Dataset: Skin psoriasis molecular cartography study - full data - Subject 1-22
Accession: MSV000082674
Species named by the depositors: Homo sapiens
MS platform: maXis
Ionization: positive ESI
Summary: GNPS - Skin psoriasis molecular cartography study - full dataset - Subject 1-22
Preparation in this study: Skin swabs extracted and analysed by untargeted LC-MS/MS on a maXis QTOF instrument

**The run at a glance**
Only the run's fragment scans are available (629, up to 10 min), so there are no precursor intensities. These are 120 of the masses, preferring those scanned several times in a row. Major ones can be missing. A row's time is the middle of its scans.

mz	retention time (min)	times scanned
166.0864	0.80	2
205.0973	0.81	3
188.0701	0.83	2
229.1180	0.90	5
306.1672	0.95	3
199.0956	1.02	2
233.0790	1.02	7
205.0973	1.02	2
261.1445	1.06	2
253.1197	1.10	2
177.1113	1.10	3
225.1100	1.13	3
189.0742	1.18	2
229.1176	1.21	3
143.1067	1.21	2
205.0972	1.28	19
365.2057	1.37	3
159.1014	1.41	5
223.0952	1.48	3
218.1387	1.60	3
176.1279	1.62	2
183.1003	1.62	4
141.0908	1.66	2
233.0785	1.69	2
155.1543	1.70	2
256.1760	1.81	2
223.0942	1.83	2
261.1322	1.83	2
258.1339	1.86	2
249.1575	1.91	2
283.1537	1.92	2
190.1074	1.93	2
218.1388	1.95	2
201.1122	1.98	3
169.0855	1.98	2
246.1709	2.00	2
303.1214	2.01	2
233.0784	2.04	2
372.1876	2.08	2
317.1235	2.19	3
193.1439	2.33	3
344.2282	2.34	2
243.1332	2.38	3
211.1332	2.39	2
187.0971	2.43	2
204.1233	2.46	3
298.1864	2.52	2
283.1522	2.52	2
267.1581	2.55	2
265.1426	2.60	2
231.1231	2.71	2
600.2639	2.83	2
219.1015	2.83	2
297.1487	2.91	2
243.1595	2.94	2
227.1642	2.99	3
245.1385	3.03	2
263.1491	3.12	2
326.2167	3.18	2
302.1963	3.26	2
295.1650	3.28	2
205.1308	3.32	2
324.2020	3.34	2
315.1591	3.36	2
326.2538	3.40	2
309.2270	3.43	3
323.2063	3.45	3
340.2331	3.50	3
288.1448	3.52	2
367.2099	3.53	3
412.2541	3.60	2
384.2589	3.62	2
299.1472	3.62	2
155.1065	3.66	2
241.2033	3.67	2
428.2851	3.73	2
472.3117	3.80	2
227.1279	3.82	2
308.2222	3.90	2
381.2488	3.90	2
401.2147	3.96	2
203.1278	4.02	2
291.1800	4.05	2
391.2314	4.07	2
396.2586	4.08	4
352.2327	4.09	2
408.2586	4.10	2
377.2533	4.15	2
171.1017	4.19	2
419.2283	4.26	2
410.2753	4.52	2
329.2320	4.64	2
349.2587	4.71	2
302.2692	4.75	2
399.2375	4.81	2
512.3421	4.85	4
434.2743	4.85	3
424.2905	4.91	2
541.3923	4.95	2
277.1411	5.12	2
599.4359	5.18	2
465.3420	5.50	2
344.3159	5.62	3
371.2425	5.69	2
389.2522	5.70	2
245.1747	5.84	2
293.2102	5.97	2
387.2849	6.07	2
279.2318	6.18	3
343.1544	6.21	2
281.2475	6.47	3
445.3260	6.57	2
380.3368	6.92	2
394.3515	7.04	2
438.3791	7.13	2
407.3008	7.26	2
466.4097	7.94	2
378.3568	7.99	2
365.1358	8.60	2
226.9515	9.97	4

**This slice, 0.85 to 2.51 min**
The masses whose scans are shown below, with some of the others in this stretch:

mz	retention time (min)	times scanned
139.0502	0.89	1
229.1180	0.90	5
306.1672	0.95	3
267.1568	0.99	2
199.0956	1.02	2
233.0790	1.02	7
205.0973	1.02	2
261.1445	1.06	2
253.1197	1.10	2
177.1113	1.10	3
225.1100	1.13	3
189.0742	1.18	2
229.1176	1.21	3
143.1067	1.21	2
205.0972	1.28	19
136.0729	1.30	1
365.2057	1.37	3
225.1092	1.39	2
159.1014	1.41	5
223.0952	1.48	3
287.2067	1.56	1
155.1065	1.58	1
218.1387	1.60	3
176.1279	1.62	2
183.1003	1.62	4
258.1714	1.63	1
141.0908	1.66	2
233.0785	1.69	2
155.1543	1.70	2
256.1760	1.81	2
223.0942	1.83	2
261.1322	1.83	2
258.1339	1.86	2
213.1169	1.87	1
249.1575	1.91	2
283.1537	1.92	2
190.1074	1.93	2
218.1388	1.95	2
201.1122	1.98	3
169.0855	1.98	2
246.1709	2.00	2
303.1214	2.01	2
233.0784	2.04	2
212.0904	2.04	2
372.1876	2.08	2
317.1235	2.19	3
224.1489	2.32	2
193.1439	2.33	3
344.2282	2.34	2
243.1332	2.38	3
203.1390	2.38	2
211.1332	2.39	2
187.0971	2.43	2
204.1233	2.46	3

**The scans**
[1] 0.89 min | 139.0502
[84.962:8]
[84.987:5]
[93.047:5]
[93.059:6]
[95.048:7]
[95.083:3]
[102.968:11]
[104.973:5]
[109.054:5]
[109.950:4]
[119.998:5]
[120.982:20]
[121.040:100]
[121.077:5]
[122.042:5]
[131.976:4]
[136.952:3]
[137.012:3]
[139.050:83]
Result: C6H7N2O2+; most likely C6H6N2O2 as [M+H]+. No structure assigned. Confidence 0.95.
Structure candidates for C6H6N2O2 [M+H]+, most likely first:
Urocanic acid, O=C(O)C=Cc1cnc[nH]1 0.43
2-aminonicotinic acid, Nc1ncccc1C(=O)O 0.09
4-aminonicotinic acid, Nc1ccncc1C(=O)O 0.04
none of these 0.44
Peaks:
139.050: C6H7N2O2+ (precursor)
121.040: C6H5N2O+ (loss of H2O)

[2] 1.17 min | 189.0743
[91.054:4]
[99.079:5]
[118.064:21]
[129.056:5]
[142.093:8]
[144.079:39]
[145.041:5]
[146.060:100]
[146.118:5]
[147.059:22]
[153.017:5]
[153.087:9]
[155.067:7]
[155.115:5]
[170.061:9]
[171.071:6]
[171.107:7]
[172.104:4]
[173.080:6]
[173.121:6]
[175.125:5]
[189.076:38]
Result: Ion formula probably C11H10NO2+. The selected precursor is its M+1 isotope peak. Confidence 0.57.

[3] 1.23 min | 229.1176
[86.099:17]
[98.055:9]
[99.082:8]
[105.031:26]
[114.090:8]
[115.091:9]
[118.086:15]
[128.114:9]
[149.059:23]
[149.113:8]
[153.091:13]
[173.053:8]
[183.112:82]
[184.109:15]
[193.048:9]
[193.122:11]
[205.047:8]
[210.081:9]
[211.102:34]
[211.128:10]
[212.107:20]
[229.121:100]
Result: Precursor loses CH2O2 to 183.112. Fragments with one fitting formula: 118.086 C5H12NO2+. No formula scored well. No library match.

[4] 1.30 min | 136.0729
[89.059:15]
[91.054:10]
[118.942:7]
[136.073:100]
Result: Ion formula probably C6H11NNaO+. This ion alone may not settle the call.

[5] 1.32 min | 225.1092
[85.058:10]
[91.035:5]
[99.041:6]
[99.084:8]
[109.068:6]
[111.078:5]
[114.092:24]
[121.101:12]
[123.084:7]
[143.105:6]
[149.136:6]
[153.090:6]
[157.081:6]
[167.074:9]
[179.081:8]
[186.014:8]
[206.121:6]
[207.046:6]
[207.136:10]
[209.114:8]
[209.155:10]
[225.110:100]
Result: Ion formula probably C10H18NaO4+. This scan alone may not settle the call.

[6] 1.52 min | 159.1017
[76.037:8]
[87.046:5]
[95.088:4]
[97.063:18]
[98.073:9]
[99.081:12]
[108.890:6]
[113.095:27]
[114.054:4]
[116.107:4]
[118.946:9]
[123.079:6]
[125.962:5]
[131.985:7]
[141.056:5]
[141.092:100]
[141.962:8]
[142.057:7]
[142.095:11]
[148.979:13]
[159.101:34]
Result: C8H15O3+; most likely C8H14O3 as [M+H]+. No structure assigned. This scan alone may not settle the call. Confidence 0.92.
Peaks:
159.101: C8H15O3+ (precursor)
141.092: C8H13O2+ (loss of H2O)
113.095: C7H13O+ (loss of CH2O2)
99.081: C6H11O+ (loss of C2H4O2)

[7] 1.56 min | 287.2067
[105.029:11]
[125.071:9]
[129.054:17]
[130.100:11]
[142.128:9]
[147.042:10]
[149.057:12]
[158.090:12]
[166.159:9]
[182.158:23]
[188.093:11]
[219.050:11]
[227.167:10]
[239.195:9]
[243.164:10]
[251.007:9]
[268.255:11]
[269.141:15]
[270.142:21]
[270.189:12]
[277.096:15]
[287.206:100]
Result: No formula scored well. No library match.

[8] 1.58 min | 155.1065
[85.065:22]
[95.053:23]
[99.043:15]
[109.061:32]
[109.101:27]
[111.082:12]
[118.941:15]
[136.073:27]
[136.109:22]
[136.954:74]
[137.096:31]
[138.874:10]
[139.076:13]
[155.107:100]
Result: C9H15O2+; most likely C9H14O2 as [M+H]+. No structure assigned.

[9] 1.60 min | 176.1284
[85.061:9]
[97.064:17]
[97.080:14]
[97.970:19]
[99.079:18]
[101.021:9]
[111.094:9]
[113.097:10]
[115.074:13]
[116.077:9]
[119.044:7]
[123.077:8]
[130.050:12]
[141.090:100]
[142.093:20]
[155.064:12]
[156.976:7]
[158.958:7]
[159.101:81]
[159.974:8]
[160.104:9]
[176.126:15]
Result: Ion formula C8H18NO3+; adduct and structure open. Confidence 1.00.
Peaks:
176.126: C8H18NO3+ (precursor)
159.101: C8H15O3+ (loss of NH3)
141.090: C8H13O2+ (loss of H2O + NH3)
115.074: C6H11O2+ (loss of C2H7NO)
113.097: C7H13O+ (loss of CH5NO2)
97.064: C6H9O+

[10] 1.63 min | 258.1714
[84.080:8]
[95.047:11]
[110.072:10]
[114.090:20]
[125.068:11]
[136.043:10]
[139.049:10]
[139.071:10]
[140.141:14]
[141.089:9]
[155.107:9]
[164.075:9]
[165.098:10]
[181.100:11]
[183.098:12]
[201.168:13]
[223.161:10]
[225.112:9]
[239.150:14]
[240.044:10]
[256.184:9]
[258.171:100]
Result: Ion formula probably C13H24NO4+. The call may need more than this one scan.

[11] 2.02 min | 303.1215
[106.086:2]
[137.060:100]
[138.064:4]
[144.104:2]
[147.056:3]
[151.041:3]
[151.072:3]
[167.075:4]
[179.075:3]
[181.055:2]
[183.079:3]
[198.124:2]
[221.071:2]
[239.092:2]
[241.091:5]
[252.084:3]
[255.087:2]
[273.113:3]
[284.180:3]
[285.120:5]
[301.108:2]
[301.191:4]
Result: C17H19O5+; most likely C17H18O5 as [M+H]+. No structure assigned. Confidence 0.75.
Peaks:
137.060: C8H9O2+

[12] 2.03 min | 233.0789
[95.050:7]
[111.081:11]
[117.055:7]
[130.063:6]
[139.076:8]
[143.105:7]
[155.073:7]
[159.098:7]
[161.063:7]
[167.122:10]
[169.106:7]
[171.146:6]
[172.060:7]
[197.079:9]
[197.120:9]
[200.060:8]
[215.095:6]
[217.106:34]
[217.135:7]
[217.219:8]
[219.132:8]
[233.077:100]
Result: Fragments with one fitting formula: 111.081 C7H11O+, 95.050 C6H7O+. No formula scored well. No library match.

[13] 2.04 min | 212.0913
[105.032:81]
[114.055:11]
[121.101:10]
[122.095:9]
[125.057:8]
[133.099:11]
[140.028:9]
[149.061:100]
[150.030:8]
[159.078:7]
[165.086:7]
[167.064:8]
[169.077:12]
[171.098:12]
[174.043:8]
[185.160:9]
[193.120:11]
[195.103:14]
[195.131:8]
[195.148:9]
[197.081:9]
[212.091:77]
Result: Ion formula probably C10H14NO4+. Confidence 0.81.
Peaks:
212.091: C10H14NO4+ (precursor)
149.061: C9H9O2+ (loss of CH5NO2)
122.095: C8H12N+ (loss of C2H2O4)
121.101: C9H13+ (loss of CHNO4)
114.055: C5H8NO2+ (loss of C5H6O2)
105.032: C7H5O+

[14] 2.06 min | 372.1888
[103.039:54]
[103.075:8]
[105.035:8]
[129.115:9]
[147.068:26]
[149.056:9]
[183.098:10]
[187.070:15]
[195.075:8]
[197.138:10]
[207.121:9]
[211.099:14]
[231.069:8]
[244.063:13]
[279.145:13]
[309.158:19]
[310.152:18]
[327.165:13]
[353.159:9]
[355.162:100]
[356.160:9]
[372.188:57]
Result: Precursor loses NH3 to 355.162, CH3NO to 327.165. Fragments with one fitting formula: 103.039 C4H7O3+. Tentative formulas, best first: C18H27N3NaO4+ 0.16. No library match.

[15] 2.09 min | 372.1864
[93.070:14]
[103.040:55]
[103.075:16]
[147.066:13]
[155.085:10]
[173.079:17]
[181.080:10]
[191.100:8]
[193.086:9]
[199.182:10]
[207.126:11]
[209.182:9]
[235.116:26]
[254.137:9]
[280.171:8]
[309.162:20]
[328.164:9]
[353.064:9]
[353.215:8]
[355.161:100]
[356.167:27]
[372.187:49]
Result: Precursor loses NH3 to 355.161. Tentative formulas, best first: C14H30NO10+ 0.66. The first would be C14H26O10 as [M+NH4]+. If C14H30NO10+: assigned product ions: 355.161 C14H27O10+, 254.137 C13H20NO4+, 235.116 C10H19O6+, 193.086 C11H13O3+, 173.079 C8H13O4+, 155.085 C12H11+, 147.066 C6H11O4+, 103.075 C5H11O2+, 93.070 C7H9+. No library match.

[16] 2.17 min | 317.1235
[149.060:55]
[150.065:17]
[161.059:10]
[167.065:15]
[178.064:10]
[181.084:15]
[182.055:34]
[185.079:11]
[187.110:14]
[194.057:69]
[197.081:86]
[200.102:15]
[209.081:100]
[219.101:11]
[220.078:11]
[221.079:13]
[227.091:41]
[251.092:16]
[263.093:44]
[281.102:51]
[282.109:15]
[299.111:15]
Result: C14H21O8+; most likely C14H20O8 as [M+H]+. No structure assigned. Confidence 0.86.
Peaks:
299.111: C14H19O7+ (loss of H2O)
282.109: C14H18O6+•
281.102: C14H17O6+ (loss of 2 H2O)
263.093: C14H15O5+ (loss of 3 H2O)
251.092: C13H15O5+
227.091: C11H15O5+ (loss of C3H6O3)
221.079: C12H13O4+
219.101: C13H15O3+
209.081: C11H13O4+
197.081: C10H13O4+
194.057: C10H10O4+•
187.110: C13H15O+
185.079: C9H13O4+
161.059: C10H9O2+
149.060: C9H9O2+

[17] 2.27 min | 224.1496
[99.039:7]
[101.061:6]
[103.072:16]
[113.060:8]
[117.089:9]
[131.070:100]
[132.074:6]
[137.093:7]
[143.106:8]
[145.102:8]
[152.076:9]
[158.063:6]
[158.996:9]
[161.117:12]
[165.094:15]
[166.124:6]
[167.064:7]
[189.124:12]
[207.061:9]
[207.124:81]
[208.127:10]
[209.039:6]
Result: Ion formula probably C9H22NO5+.

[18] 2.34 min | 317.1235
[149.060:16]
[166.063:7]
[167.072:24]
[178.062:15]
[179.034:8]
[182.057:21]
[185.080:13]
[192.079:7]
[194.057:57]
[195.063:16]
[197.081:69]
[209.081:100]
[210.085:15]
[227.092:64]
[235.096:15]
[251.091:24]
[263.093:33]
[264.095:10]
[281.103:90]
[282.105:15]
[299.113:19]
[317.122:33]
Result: C14H21O8+; most likely C14H20O8 as [M+H]+. No structure assigned. Confidence 0.86.
Peaks:
317.122: C14H21O8+ (precursor)
299.113: C14H19O7+ (loss of H2O)
281.103: C14H17O6+ (loss of 2 H2O)
251.091: C13H15O5+
235.096: C13H15O4+
227.092: C11H15O5+ (loss of C3H6O3)
209.081: C11H13O4+
197.081: C10H13O4+
194.057: C10H10O4+•
185.080: C9H13O4+
182.057: C9H10O4+•
178.062: C10H10O3+•
149.060: C9H9O2+

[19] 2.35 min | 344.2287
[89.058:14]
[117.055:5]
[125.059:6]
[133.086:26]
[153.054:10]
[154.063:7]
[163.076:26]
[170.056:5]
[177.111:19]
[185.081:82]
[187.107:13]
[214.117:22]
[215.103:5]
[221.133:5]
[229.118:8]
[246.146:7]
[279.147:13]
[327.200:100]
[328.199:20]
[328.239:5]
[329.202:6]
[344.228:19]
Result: [M+NH4]+ of C14H30O8, probably heptaethylene glycol, OCCOCCOCCOCCOCCOCCOCCO. Confidence 0.84. Likely class: Organooxygen compounds.
Structure candidates for C14H30O8 [M+NH4]+, most likely first:
heptaethylene glycol, OCCOCCOCCOCCOCCOCCOCCO 0.84
none of these 0.16
Peaks:
344.228: C14H34NO8+ (precursor)
327.200: C14H31O8+ (loss of NH3)
185.081: C9H13O4+
177.111: C8H17O4+ (piece *CCOCCOCCOCCO)
163.076: C10H11O2+
153.054: C8H9O3+
133.086: C6H13O3+ (piece *CCOCCOCCO)
125.059: C7H9O2+
117.055: C5H9O3+

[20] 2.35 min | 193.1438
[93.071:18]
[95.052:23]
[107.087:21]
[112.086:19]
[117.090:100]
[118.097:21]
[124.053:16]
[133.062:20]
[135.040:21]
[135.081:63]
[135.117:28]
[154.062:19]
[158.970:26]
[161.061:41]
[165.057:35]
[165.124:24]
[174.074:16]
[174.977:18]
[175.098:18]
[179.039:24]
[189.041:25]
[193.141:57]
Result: No formula scored well. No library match.

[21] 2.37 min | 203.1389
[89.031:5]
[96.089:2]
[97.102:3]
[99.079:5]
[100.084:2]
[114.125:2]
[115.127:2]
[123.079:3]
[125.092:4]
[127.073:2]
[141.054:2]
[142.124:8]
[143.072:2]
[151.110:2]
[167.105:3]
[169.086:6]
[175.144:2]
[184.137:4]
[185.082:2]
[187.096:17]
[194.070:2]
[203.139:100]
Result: Ion formula probably C9H19N2O3+.

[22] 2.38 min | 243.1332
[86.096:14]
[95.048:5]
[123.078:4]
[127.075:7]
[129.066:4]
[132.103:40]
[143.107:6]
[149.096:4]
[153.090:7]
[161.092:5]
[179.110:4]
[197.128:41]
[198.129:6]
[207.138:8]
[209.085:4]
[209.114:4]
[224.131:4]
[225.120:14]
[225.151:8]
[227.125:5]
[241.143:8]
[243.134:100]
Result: C11H19N2O4+; most likely C11H18N2O4 as [M+H]+. No structure assigned. Confidence 0.84. Likely class: Carboxylic acids and derivatives.
Structure candidates for C11H18N2O4 [M+H]+, most likely first:
Pyroglutamylleucine, CC(C)CC(NC(=O)C1CCC(=O)N1)C(=O)O 0.37
PyroglutamylIsoleucine, CCC(C)C(NC(=O)C1CCC(=O)N1)C(=O)O 0.12
none of these 0.51
Peaks:
243.134: C11H19N2O4+ (precursor)
197.128: C10H17N2O2+ (loss of CH2O2)
161.092: C6H13N2O3+ (loss of C5H6O)
153.090: C9H13O2+ (loss of C2H6N2O2)
149.096: C10H13O+ (loss of CH6N2O3)
143.107: C8H15O2+
132.103: C6H14NO2+
129.066: C5H9N2O2+
127.075: C7H11O2+
95.048: C6H7O+
86.096: C5H12N+

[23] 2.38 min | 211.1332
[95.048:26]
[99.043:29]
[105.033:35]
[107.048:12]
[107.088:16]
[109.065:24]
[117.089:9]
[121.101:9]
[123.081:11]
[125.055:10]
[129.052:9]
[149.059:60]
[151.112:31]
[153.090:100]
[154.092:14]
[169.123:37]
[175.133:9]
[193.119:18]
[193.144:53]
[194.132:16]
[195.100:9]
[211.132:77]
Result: C12H19O3+; most likely C12H18O3 as [M+H]+. No structure assigned. Confidence 0.85.
Peaks:
211.132: C12H19O3+ (precursor)
195.100: C11H15O3+ (loss of CH4)
169.123: C10H17O2+ (loss of C2H2O)
153.090: C9H13O2+ (loss of C3H6O)
151.112: C10H15O+ (loss of C2H4O2)
149.059: C9H9O2+
123.081: C8H11O+ (loss of C4H8O2)
121.101: C9H13+ (loss of C3H6O3)
109.065: C7H9O+
107.048: C7H7O+
105.033: C7H5O+
95.048: C6H7O+

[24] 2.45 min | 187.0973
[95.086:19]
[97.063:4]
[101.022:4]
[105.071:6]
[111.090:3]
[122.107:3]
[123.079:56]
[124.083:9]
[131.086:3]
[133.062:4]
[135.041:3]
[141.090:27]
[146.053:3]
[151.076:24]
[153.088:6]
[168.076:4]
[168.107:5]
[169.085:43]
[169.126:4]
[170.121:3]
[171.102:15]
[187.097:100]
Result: C9H15O4+; most likely C9H14O4 as [M+H]+. No structure assigned. Confidence 0.90.
Peaks:
187.097: C9H15O4+ (precursor)
169.085: C9H13O3+ (loss of H2O)
151.076: C9H11O2+ (loss of 2 H2O)
141.090: C8H13O2+ (loss of CH2O2)
123.079: C8H11O+ (loss of CH2O2 + H2O)
95.086: C7H11+ (loss of C2H4O4)

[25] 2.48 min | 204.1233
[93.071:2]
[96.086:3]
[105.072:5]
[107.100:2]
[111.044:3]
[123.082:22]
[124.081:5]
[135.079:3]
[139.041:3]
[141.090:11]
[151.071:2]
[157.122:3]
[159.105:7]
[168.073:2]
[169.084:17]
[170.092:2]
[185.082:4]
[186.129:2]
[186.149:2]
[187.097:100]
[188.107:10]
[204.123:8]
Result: Elutes with scan 24, and together they fit one molecule, C9H14O4, as [M+H]+ there and [M+NH4]+ here. That would make the ion C9H18NO4+.
Peaks:
204.123: C9H18NO4+ (precursor)
187.097: C9H15O4+ (loss of NH3)
141.090: C8H13O2+ (loss of CH5NO2)

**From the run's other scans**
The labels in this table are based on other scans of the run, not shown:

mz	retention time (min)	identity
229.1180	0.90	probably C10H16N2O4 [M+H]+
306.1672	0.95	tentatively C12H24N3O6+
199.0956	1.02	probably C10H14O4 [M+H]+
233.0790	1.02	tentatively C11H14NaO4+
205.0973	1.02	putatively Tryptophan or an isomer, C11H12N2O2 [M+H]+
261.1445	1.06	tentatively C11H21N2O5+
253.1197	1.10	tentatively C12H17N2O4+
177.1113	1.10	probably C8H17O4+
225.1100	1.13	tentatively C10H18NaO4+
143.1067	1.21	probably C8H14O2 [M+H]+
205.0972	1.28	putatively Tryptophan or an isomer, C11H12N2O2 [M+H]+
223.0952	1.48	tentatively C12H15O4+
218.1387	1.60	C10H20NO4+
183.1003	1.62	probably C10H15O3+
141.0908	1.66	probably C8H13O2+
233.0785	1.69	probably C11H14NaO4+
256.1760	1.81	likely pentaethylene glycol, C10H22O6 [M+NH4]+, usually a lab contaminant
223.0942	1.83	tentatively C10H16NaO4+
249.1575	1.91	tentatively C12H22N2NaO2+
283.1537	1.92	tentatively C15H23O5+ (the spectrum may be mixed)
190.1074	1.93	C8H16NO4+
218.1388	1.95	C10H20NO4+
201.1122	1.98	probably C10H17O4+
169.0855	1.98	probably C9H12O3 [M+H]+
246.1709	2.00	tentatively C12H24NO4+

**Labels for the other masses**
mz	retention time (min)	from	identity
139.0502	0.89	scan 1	probably C6H6N2O2 [M+H]+
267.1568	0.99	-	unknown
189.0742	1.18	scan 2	perhaps an isotope peak of C11H10NO2+
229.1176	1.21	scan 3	unknown
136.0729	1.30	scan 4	tentatively C6H11NNaO+
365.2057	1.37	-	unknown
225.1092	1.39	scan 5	tentatively C10H18NaO4+
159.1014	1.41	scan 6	probably C8H14O3 [M+H]+
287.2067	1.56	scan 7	unknown
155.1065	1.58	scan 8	probably C9H14O2 [M+H]+
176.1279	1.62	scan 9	C8H18NO3+
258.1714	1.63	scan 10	tentatively C13H24NO4+
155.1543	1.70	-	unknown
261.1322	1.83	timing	probably [M+Na]+ of the molecule that gives 256.1760 (likely pentaethylene glycol), usually a lab contaminant
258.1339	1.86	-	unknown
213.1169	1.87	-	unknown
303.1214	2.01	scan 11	probably C17H18O5 [M+H]+
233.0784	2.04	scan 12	unknown
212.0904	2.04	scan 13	tentatively C10H14NO4+
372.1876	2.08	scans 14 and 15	unknown
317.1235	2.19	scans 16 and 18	probably C14H20O8 [M+H]+
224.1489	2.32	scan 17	tentatively C9H22NO5+
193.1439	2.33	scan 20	unknown
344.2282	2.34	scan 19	likely heptaethylene glycol, C14H30O8 [M+NH4]+, usually a lab contaminant
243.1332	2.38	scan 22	probably C11H18N2O4 [M+H]+
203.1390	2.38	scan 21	tentatively C9H19N2O3+
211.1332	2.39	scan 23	probably C12H18O3 [M+H]+
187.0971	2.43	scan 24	probably C9H14O4 [M+H]+
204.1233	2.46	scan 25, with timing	probably [M+NH4]+ of the molecule that gives 187.0971 (C9H14O4)

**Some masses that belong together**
- At 1.81 min, 2 masses probably come from one molecule, likely pentaethylene glycol (C10H22O6), usually a lab contaminant: 256.1760 [M+NH4]+ and 261.1322 [M+Na]+.
- At 2.43 min, 2 masses probably come from one molecule, C9H14O4: 187.0971 [M+H]+ and 204.1233 [M+NH4]+.